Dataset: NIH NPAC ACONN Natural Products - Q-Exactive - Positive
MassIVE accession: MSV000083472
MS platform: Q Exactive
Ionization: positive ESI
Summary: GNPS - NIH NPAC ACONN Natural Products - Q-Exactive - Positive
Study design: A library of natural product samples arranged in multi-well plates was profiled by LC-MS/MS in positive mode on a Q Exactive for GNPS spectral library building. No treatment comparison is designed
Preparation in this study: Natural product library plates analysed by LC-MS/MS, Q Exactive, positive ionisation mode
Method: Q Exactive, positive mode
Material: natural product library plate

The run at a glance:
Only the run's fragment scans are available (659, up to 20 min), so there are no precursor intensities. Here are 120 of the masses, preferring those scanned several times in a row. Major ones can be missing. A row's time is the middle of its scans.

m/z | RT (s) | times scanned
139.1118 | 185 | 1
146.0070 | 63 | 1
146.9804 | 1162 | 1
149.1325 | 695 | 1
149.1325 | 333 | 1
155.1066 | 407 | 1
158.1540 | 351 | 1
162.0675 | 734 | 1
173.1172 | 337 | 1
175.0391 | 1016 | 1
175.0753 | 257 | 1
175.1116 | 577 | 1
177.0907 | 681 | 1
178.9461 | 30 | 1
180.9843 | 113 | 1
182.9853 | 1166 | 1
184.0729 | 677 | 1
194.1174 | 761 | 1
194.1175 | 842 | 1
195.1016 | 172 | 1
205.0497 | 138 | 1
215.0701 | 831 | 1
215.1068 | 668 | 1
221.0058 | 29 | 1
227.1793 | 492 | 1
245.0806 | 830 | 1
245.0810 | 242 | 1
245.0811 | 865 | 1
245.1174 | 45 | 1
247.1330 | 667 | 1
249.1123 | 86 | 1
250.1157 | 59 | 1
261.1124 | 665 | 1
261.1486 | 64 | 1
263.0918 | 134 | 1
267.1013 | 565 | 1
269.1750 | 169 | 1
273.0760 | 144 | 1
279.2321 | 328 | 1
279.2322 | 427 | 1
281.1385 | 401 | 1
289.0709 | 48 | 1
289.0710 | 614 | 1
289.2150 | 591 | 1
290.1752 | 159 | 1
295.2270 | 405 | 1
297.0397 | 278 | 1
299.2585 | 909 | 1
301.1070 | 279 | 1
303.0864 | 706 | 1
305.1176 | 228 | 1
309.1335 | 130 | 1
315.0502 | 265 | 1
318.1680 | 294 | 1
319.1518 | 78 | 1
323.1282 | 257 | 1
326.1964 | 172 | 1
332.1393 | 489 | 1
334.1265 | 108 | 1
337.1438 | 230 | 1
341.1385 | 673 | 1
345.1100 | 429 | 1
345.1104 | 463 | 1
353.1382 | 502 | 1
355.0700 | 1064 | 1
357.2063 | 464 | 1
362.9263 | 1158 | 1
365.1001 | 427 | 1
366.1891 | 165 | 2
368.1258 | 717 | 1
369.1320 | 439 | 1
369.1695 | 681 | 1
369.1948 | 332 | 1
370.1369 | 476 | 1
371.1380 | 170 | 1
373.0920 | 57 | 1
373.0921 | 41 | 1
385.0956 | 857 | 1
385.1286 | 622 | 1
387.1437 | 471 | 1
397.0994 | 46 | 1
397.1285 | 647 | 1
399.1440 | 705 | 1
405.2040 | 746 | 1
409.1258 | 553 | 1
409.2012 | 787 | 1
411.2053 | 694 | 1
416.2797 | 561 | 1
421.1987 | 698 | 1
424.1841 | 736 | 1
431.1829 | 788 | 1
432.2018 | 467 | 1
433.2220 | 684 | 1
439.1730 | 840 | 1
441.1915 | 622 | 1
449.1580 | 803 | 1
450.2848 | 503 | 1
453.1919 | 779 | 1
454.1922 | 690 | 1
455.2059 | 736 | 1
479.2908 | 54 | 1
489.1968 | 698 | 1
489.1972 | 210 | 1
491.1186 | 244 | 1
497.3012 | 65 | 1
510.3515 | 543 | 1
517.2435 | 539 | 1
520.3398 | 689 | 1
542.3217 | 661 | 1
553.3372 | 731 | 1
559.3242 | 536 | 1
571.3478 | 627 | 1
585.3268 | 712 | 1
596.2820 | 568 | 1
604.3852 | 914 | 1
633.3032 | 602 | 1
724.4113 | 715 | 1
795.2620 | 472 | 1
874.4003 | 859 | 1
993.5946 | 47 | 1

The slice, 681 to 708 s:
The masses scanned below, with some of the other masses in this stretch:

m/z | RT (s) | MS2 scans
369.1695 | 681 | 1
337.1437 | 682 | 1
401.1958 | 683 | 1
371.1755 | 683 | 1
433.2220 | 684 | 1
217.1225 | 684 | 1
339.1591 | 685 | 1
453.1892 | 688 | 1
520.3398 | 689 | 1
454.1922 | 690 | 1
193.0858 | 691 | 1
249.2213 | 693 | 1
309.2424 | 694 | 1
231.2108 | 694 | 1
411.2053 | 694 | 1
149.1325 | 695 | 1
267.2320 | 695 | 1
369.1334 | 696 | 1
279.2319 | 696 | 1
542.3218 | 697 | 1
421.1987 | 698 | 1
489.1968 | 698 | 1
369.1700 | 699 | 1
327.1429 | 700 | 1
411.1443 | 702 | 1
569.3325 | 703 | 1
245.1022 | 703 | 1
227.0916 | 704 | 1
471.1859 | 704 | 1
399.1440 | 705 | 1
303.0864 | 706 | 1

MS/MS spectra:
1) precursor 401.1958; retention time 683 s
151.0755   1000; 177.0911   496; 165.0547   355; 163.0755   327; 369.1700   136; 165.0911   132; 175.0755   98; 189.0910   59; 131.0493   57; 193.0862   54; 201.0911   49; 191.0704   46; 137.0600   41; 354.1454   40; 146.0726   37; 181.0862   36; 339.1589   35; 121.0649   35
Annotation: The ion is C23H29O6+. Likely class: Dibenzylbutane lignans.
Fragment ions: 369.1700 C22H25O5+ | 201.0911 C13H13O2+ | 193.0862 C11H13O3+ | 191.0704 C11H11O3+ | 189.0910 C12H13O2+ | 177.0911 C11H13O2+ | 175.0755 C11H11O2+ | 165.0911 C10H13O2+ | 165.0547 C9H9O3+ | 163.0755 C10H11O2+ | 151.0755 C9H11O2+ | 137.0600 C8H9O2+ | 131.0493 C9H7O+

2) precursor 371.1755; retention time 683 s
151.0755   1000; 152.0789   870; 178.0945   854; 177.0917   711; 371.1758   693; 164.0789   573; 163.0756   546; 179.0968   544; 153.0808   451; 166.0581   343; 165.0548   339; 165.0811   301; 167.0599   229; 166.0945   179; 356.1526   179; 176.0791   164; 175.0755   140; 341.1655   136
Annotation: Neutral losses: CH2O to 341.1655. Fragments with one fitting formula: 151.0755 C9H11O2+.

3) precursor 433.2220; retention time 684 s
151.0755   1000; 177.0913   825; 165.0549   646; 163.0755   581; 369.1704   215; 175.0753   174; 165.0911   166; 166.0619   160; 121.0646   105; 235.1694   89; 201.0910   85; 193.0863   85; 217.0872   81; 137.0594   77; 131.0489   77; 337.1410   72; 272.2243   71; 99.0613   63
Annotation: C24H32O7, seen as [M+H]+. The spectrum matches 6-[3-[(3,4-dimethoxyphenyl)methyl]-4-methoxy-2-(methoxymethyl)butyl]-4-methoxy-1,3-benzodioxole, COCC(Cc1ccc(OC)c(OC)c1)C(COC)Cc1cc(OC)c2c(c1)OCO2 (MSI level 2). (Lignans, neolignans and related compounds / Dibenzylbutane lignans).
Fragment ions: 369.1704 C22H25O5+ | 177.0913 C11H13O2+ | 175.0753 C11H11O2+ | 166.0619 C9H10O3+• | 165.0911 C10H13O2+ | 165.0549 C9H9O3+ | 163.0755 C10H11O2+ | 151.0755 C9H11O2+ | 121.0646 C8H9O+ methoxybenzyl

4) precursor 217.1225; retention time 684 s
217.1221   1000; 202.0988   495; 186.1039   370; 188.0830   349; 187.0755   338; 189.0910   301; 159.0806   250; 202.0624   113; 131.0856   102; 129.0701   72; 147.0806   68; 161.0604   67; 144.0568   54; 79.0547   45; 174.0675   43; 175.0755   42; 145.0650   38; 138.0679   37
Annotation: The ion is C14H17O2+.
Fragment ions: 217.1221 C14H17O2+ (precursor) | 202.0988 C13H14O2+• | 189.0910 C12H13O2+ | 188.0830 C12H12O2+• | 187.0755 C12H11O2+ | 186.1039 C13H14O+• | 175.0755 C11H11O2+ | 161.0604 C10H9O2+ | 159.0806 C11H11O+ | 147.0806 C10H11O+ | 145.0650 C10H9O+ | 144.0568 C10H8O+• | 131.0856 C10H11+ | 129.0701 C10H9+ | 79.0547 C6H7+

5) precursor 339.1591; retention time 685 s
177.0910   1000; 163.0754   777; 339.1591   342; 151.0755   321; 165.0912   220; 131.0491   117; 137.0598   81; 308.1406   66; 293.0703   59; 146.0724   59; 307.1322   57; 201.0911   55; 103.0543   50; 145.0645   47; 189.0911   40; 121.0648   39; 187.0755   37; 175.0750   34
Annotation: The ion is C21H23O4+.
Fragment ions: 339.1591 C21H23O4+ (precursor) | 307.1322 C20H19O3+ | 201.0911 C13H13O2+ | 177.0910 C11H13O2+ | 165.0912 C10H13O2+ | 163.0754 C10H11O2+ | 151.0755 C9H11O2+ | 145.0645 C10H9O+ | 137.0598 C8H9O2+ | 131.0491 C9H7O+ | 103.0543 C8H7+

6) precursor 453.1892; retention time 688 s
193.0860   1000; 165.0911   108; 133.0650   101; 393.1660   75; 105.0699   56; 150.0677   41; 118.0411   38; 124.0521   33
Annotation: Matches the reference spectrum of 2-(4-Allyl-2,6-dimethoxyphenoxy)-1-(3,4-dimethoxyphenyl)propyl acetate. Formula C24H30O7, ion [M+Na]+, structure CC(Oc1c(OC)cc(CC=C)cc1OC)C(OC(C)=O)c1ccc(OC)c(OC)c1. (Benzenoids > Benzene and substituted derivatives).
Fragment ions: 393.1660 C22H26NaO5+ | 193.0860 C11H13O3+ | 165.0911 C10H13O2+ | 133.0650 C9H9O+ | 105.0699 C8H9+

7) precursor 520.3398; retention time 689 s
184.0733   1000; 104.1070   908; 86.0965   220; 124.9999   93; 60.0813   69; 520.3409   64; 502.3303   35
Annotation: Lipid: LPC 18:2 (C26H50NO7P, [M+H]+).
Fragment ions: 520.3409 C26H51NO7P+ (precursor) | 184.0733 C5H15NO4P+ | 124.9999 C2H6O4P+ | 104.1070 C5H14NO+ | 86.0965 C5H12N+ | 60.0813 C3H10N+

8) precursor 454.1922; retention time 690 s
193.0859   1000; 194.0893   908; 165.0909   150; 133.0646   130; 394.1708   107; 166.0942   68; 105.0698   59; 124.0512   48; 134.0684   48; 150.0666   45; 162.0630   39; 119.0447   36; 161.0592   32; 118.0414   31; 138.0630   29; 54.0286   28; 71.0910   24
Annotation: [M+Na]+ of C24H30O7; probably C=CCc1cc(OC)c(OC(C)C(OC(C)=O)c2ccc(OC)c(OC)c2)c(OC)c1 or a near isomer. Likely class: Benzene and substituted derivatives. What was isolated is the M+1 isotope of that ion.

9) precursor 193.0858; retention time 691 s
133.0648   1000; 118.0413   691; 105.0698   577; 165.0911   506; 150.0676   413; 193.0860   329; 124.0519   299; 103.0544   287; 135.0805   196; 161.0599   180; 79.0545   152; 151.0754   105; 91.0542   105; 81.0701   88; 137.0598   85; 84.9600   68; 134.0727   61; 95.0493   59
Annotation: The ion is C11H13O3+.
Fragment ions: 193.0860 C11H13O3+ (precursor) | 165.0911 C10H13O2+ | 161.0599 C10H9O2+ | 151.0754 C9H11O2+ | 150.0676 C9H10O2+• | 137.0598 C8H9O2+ | 135.0805 C9H11O+ | 133.0648 C9H9O+ | 124.0519 C7H8O2+• | 118.0413 C8H6O+• | 105.0698 C8H9+ | 103.0544 C8H7+ | 95.0493 C6H7O+ | 91.0542 C7H7+ | 81.0701 C6H9+ | 79.0545 C6H7+

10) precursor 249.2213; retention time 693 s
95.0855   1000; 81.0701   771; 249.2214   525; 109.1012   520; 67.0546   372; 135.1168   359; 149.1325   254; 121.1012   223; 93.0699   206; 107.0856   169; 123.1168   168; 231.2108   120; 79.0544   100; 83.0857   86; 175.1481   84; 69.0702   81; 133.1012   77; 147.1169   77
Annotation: The ion is C17H29O+.
Fragment ions: 249.2214 C17H29O+ (precursor) | 231.2108 C17H27+ | 175.1481 C13H19+ | 149.1325 C11H17+ | 147.1169 C11H15+ | 135.1168 C10H15+ | 133.1012 C10H13+ | 123.1168 C9H15+ | 121.1012 C9H13+ | 109.1012 C8H13+ | 107.0856 C8H11+ | 95.0855 C7H11+ | 93.0699 C7H9+ | 83.0857 C6H11+ | 81.0701 C6H9+ | 79.0544 C6H7+ | 69.0702 C5H9+ | 67.0546 C5H7+

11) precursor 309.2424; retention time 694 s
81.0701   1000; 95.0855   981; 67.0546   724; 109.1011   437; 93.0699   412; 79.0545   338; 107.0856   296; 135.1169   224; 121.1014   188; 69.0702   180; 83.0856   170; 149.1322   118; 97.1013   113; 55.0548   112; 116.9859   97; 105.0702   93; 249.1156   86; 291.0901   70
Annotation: The ion is C19H33O3+.
Fragment ions: 149.1322 C11H17+ | 135.1169 C10H15+ | 121.1014 C9H13+ | 109.1011 C8H13+ | 107.0856 C8H11+ | 105.0702 C8H9+ | 97.1013 C7H13+ | 95.0855 C7H11+ | 93.0699 C7H9+ | 83.0856 C6H11+ | 81.0701 C6H9+ | 79.0545 C6H7+ | 69.0702 C5H9+ | 67.0546 C5H7+ | 55.0548 C4H7+

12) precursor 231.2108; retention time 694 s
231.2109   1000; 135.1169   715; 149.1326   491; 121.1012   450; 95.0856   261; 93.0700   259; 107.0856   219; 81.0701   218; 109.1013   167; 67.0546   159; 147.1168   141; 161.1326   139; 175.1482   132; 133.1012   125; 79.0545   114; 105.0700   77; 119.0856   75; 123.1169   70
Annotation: The ion is C17H27+.
Candidates for C17H28O [M+H-H2O]+, with the chance of each: OC1(C2CCC3CCCCC3C2)C2CCCCC21 (5%) | 8-(cyclohepten-1-yl)spiro[4.5]decan-8-ol, OC1(C2=CCCCCC2)CCC2(CCCC2)CC1 (5%) | di(cycloocten-1-yl)methanol, OC(C1=CCCCCCC1)C1=CCCCCCC1 (4%) | something else (86%)
Fragment ions: 231.2109 C17H27+ (precursor) | 175.1482 C13H19+ | 161.1326 C12H17+ | 149.1326 C11H17+ | 147.1168 C11H15+ | 135.1169 C10H15+ | 133.1012 C10H13+ | 123.1169 C9H15+ | 121.1012 C9H13+ | 119.0856 C9H11+ | 109.1013 C8H13+ | 107.0856 C8H11+ | 105.0700 C8H9+ | 95.0856 C7H11+ | 93.0700 C7H9+ | 81.0701 C6H9+ | 79.0545 C6H7+ | 67.0546 C5H7+

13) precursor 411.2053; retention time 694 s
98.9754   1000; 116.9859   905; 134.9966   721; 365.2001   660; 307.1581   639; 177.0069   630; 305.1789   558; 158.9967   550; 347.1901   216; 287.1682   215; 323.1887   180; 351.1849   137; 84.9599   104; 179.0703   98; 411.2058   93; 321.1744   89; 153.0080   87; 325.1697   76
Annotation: Neutral losses: CH2O2 to 365.2001, C2H4O2 to 351.1849, CH2O2 + H2O to 347.1901.

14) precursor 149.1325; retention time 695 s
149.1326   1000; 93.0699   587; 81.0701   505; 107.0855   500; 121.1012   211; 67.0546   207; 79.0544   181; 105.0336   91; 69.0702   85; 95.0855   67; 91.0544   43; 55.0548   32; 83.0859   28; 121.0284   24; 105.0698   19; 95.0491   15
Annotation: The ion is C11H17+.
Fragment ions: 149.1326 C11H17+ (precursor) | 121.1012 C9H13+ | 107.0855 C8H11+ | 95.0855 C7H11+ | 93.0699 C7H9+ | 91.0544 C7H7+ | 83.0859 C6H11+ | 81.0701 C6H9+ | 79.0544 C6H7+ | 69.0702 C5H9+ | 67.0546 C5H7+ | 55.0548 C4H7+

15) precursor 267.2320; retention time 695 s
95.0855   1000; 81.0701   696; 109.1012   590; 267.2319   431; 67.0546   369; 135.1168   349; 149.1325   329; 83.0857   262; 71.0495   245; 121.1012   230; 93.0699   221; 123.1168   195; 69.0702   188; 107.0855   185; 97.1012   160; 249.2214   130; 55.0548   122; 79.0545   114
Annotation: Level 3: related to FA 18:2;O, with -CH2O (-30.0106 Da). Likely C17H30O2, observed as [M+H]+. The link is tentative.
Fragment ions: 267.2319 C17H31O2+ (precursor) | 249.2214 C17H29O+ | 149.1325 C11H17+ | 135.1168 C10H15+ | 123.1168 C9H15+ | 121.1012 C9H13+ | 109.1012 C8H13+ | 107.0855 C8H11+ | 97.1012 C7H13+ | 95.0855 C7H11+ | 93.0699 C7H9+ | 83.0857 C6H11+ | 81.0701 C6H9+ | 79.0545 C6H7+ | 71.0495 C4H7O+ | 69.0702 C5H9+ | 67.0546 C5H7+ | 55.0548 C4H7+

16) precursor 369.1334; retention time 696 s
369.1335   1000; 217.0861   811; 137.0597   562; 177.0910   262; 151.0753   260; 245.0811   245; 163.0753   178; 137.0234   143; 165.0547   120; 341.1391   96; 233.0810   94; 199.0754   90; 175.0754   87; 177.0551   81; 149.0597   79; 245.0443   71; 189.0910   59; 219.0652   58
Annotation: Ion C21H21O6+, likely [M+H]+ of C21H20O6; structure open.
Fragment ions: 369.1335 C21H21O6+ (precursor) | 341.1391 C20H21O5+ | 245.0811 C14H13O4+ | 245.0443 C13H9O5+ | 233.0810 C13H13O4+ | 219.0652 C12H11O4+ | 217.0861 C13H13O3+ | 199.0754 C13H11O2+ | 189.0910 C12H13O2+ | 177.0910 C11H13O2+ | 177.0551 C10H9O3+ | 175.0754 C11H11O2+ | 165.0547 C9H9O3+ | 163.0753 C10H11O2+ | 151.0753 C9H11O2+ | 149.0597 C9H9O2+ | 137.0597 C8H9O2+ | 137.0234 C7H5O3+

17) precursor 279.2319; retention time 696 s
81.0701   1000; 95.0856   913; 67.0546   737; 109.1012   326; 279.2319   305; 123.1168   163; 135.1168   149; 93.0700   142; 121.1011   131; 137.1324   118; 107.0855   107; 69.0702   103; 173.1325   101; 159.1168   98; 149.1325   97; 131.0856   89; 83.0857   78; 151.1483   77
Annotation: The ion is C18H31O2+. Likely class: Fatty Acyls.
Fragment ions: 279.2319 C18H31O2+ (precursor) | 151.1483 C11H19+ | 149.1325 C11H17+ | 137.1324 C10H17+ | 135.1168 C10H15+ | 131.0856 C10H11+ | 123.1168 C9H15+ | 121.1011 C9H13+ | 109.1012 C8H13+ | 107.0855 C8H11+ | 95.0856 C7H11+ | 93.0700 C7H9+ | 83.0857 C6H11+ | 81.0701 C6H9+ | 69.0702 C5H9+ | 67.0546 C5H7+

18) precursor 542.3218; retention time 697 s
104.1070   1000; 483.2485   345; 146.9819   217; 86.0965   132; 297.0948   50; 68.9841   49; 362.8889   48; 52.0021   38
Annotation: Ion C26H50NNaO7P+, likely [M+Na]+ of C26H50NO7P; structure open. Likely class: Glycerophospholipids.
Fragment ions: 483.2485 C23H41NaO7P+ | 146.9819 C2H5NaO4P+ | 104.1070 C5H14NO+ | 86.0965 C5H12N+

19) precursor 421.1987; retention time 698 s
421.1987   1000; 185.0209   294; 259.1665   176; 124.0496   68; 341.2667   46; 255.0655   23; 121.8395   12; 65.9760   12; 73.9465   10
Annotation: [M+Na]+ of C24H30O5, probably CC(=CCOc1ccc2ccc(=O)oc2c1)CCC=C(C)CCC(=O)C(C)(C)O.
Candidates for C24H30O5 [M+Na]+, with the chance of each: CC(=CCOc1ccc2ccc(=O)oc2c1)CCC=C(C)CCC(=O)C(C)(C)O (72%) | CC(=CCCC(C)=CCOc1ccc2ccc(=O)oc2c1)CC=CC(C)(C)OO (8%) | C=C(C)C(CCC(C)=CCCC(C)=CCOc1ccc2ccc(=O)oc2c1)OO (4%) | something else (16%)
Fragment ions: 421.1987 C24H30NaO5+ (precursor) | 259.1665 C15H24NaO2+ | 255.0655 C15H11O4+ | 185.0209 C9H6NaO3+

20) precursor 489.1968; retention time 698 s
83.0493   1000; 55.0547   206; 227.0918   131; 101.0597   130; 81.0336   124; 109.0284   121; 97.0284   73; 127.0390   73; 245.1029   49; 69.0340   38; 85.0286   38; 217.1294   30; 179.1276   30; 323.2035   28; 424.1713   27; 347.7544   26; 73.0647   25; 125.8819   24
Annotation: The ion is C22H33O12+.
Fragment ions: 245.1029 C11H17O6+ | 227.0918 C11H15O5+ | 127.0390 C6H7O3+ | 109.0284 C6H5O2+ | 101.0597 C5H9O2+ | 97.0284 C5H5O2+ | 83.0493 C5H7O+ | 81.0336 C5H5O+ | 55.0547 C4H7+

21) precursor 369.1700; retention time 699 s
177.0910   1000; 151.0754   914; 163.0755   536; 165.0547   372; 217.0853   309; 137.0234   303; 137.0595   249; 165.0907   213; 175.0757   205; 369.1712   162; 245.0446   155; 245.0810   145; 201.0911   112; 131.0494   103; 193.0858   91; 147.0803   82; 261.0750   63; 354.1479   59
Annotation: The ion is C22H25O5+.
Fragment ions: 369.1712 C22H25O5+ (precursor) | 261.0750 C14H13O5+ | 245.0810 C14H13O4+ | 245.0446 C13H9O5+ | 217.0853 C13H13O3+ | 201.0911 C13H13O2+ | 193.0858 C11H13O3+ | 177.0910 C11H13O2+ | 175.0757 C11H11O2+ | 165.0907 C10H13O2+ | 165.0547 C9H9O3+ | 163.0755 C10H11O2+ | 151.0754 C9H11O2+ | 147.0803 C10H11O+ | 137.0595 C8H9O2+ | 137.0234 C7H5O3+ | 131.0494 C9H7O+

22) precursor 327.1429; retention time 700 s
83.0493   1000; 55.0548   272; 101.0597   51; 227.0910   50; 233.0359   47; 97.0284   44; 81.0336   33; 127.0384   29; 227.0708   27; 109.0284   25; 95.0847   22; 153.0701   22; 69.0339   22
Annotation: Fragments with one fitting formula: 101.0597 C5H9O2+, 83.0493 C5H7O+, 55.0548 C4H7+. Tentative formulas, best first: C16H23O7+, score 0.40. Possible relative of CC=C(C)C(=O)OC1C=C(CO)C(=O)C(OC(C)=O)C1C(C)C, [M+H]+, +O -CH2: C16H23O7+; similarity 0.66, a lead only.

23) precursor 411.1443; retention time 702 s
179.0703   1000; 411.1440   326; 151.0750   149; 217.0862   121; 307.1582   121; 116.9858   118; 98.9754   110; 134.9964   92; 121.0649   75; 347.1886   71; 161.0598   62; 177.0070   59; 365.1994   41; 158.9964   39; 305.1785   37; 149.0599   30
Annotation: Tentative composition C23H23O7+.
Candidates for C23H22O7 [M+H]+, with the chance of each: Amorphigenin, C=C(CO)C1Cc2c(ccc3c2OC2COc4cc(OC)c(OC)cc4C2C3=O)O1 (5%) | Sumatrol, C=C(C)C1Cc2c(cc(O)c3c2OC2COc4cc(OC)c(OC)cc4C2C3=O)O1 (5%) | something else (90%)
Fragment ions: 411.1440 C23H23O7+ (precursor) | 217.0862 C13H13O3+ | 179.0703 C10H11O3+ | 161.0598 C10H9O2+ | 151.0750 C9H11O2+ | 121.0649 C8H9O+

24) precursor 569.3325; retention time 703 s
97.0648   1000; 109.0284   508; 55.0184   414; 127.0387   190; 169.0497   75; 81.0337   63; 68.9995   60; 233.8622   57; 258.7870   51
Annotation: Tentative composition C30H49O10+.
Fragment ions: 169.0497 C8H9O4+ | 127.0387 C6H7O3+ | 109.0284 C6H5O2+ | 97.0648 C6H9O+ | 81.0337 C5H5O+ | 55.0184 C3H3O+

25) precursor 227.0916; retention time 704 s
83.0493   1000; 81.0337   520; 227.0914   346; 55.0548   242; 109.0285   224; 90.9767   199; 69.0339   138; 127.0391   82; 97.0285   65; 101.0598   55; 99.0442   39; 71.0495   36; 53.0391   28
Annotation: The ion is C11H15O5+.
Fragment ions: 227.0914 C11H15O5+ (precursor) | 127.0391 C6H7O3+ | 109.0285 C6H5O2+ | 101.0598 C5H9O2+ | 97.0285 C5H5O2+ | 83.0493 C5H7O+ | 81.0337 C5H5O+ | 69.0339 C4H5O+ | 55.0548 C4H7+

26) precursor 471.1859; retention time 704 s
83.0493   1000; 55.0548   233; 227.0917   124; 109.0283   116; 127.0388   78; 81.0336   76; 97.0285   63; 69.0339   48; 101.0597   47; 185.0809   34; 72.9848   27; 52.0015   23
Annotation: The ion is C22H31O11+.
Fragment ions: 227.0917 C11H15O5+ | 127.0388 C6H7O3+ | 109.0283 C6H5O2+ | 101.0597 C5H9O2+ | 97.0285 C5H5O2+ | 83.0493 C5H7O+ | 81.0336 C5H5O+ | 69.0339 C4H5O+ | 55.0548 C4H7+

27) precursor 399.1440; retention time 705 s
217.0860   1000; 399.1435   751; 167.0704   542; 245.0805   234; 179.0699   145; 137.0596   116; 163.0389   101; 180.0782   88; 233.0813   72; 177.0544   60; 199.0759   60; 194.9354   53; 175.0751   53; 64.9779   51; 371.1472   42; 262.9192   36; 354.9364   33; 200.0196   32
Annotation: Tentative composition C22H23O7+.
Fragment ions: 399.1435 C22H23O7+ (precursor) | 245.0805 C14H13O4+ | 233.0813 C13H13O4+ | 217.0860 C13H13O3+ | 199.0759 C13H11O2+ | 179.0699 C10H11O3+ | 177.0544 C10H9O3+ | 175.0751 C11H11O2+ | 167.0704 C9H11O3+ | 163.0389 C9H7O3+ | 137.0596 C8H9O2+

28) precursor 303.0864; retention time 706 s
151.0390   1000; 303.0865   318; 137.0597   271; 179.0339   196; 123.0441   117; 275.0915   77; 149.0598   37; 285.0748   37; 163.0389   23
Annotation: Ion C16H15O6+, likely [M+H]+ of C16H14O6; structure open. Likely class: Isoflavonoids.
Candidates for C16H14O6 [M+H]+, with the chance of each: Isoferreirin, COc1cc(O)ccc1C1COc2cc(O)cc(O)c2C1=O (14%) | ferreirin, COc1ccc(C2COc3cc(O)cc(O)c3C2=O)c(O)c1 (12%) | secundiflorol H, COc1ccc(C2COc3cc(O)cc(O)c3C2=O)cc1O (5%) | COc1cc(C2COc3cc(O)cc(O)c3C2=O)ccc1O (4%) | something else (65%)
Fragment ions: 303.0865 C16H15O6+ (precursor) | 275.0915 C15H15O5+ | 179.0339 C9H7O4+ | 151.0390 C8H7O3+ | 137.0597 C8H9O2+ | 123.0441 C7H7O2+

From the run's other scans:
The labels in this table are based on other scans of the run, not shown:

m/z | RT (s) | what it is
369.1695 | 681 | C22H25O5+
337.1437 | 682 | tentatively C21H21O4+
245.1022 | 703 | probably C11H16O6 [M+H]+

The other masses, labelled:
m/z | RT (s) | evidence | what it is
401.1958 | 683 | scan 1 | C23H29O6+
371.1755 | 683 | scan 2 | not assigned
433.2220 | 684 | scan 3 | putatively 6-[3-[(3,4-dimethoxyphenyl)methyl]-4-methoxy-2-(methoxymethyl)butyl]-4-methoxy-1,3-benzodioxole, C24H32O7 [M+H]+
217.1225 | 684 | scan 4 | C14H17O2+
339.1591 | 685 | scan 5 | C21H23O4+
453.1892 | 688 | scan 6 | putatively 2-(4-Allyl-2,6-dimethoxyphenoxy)-1-(3,4-dimethoxyphenyl)propyl acetate, C24H30O7 [M+Na]+
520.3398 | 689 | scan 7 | LPC 18:2, C26H50NO7P [M+H]+
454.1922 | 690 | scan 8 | perhaps an isotope peak of C24H30NaO7+
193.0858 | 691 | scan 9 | C11H13O3+
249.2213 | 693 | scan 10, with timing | probably [M+H-H2O]+ of the molecule that gives 267.2320 (C17H30O2)
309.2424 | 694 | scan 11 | C19H33O3+
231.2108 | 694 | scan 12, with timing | probably [M+H-2H2O]+ of the molecule that gives 267.2320 (C17H30O2)
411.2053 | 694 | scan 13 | not assigned
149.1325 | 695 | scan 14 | C11H17+
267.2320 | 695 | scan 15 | probably C17H30O2 [M+H]+
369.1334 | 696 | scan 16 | probably C21H20O6 [M+H]+
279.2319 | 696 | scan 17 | C18H31O2+
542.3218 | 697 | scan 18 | probably C26H50NO7P [M+Na]+
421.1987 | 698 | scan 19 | likely CC(=CCOc1ccc2ccc(=O)oc2c1)CCC=C(C)CCC(=O)C(C)(C)O, C24H30O5 [M+Na]+
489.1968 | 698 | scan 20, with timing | probably [2M+H]+ of the molecule that gives 245.1022 (C11H16O6)
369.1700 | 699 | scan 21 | C22H25O5+
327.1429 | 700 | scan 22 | not assigned
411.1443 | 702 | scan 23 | tentatively C23H23O7+
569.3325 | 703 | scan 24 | tentatively C30H49O10+
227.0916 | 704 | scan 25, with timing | probably [M+H-H2O]+ of the molecule that gives 245.1022 (C11H16O6)
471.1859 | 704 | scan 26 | C22H31O11+
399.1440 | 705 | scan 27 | tentatively C22H23O7+
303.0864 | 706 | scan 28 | probably C16H14O6 [M+H]+

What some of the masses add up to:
- At 695 s, 3 masses probably come from one molecule, C17H30O2: 267.2320 [M+H]+, 249.2213 [M+H-H2O]+ and 231.2108 [M+H-2H2O]+.
- At 703 s, 3 masses probably come from one molecule, C11H16O6: 245.1022 [M+H]+, 227.0916 [M+H-H2O]+ and 489.1968 [2M+H]+.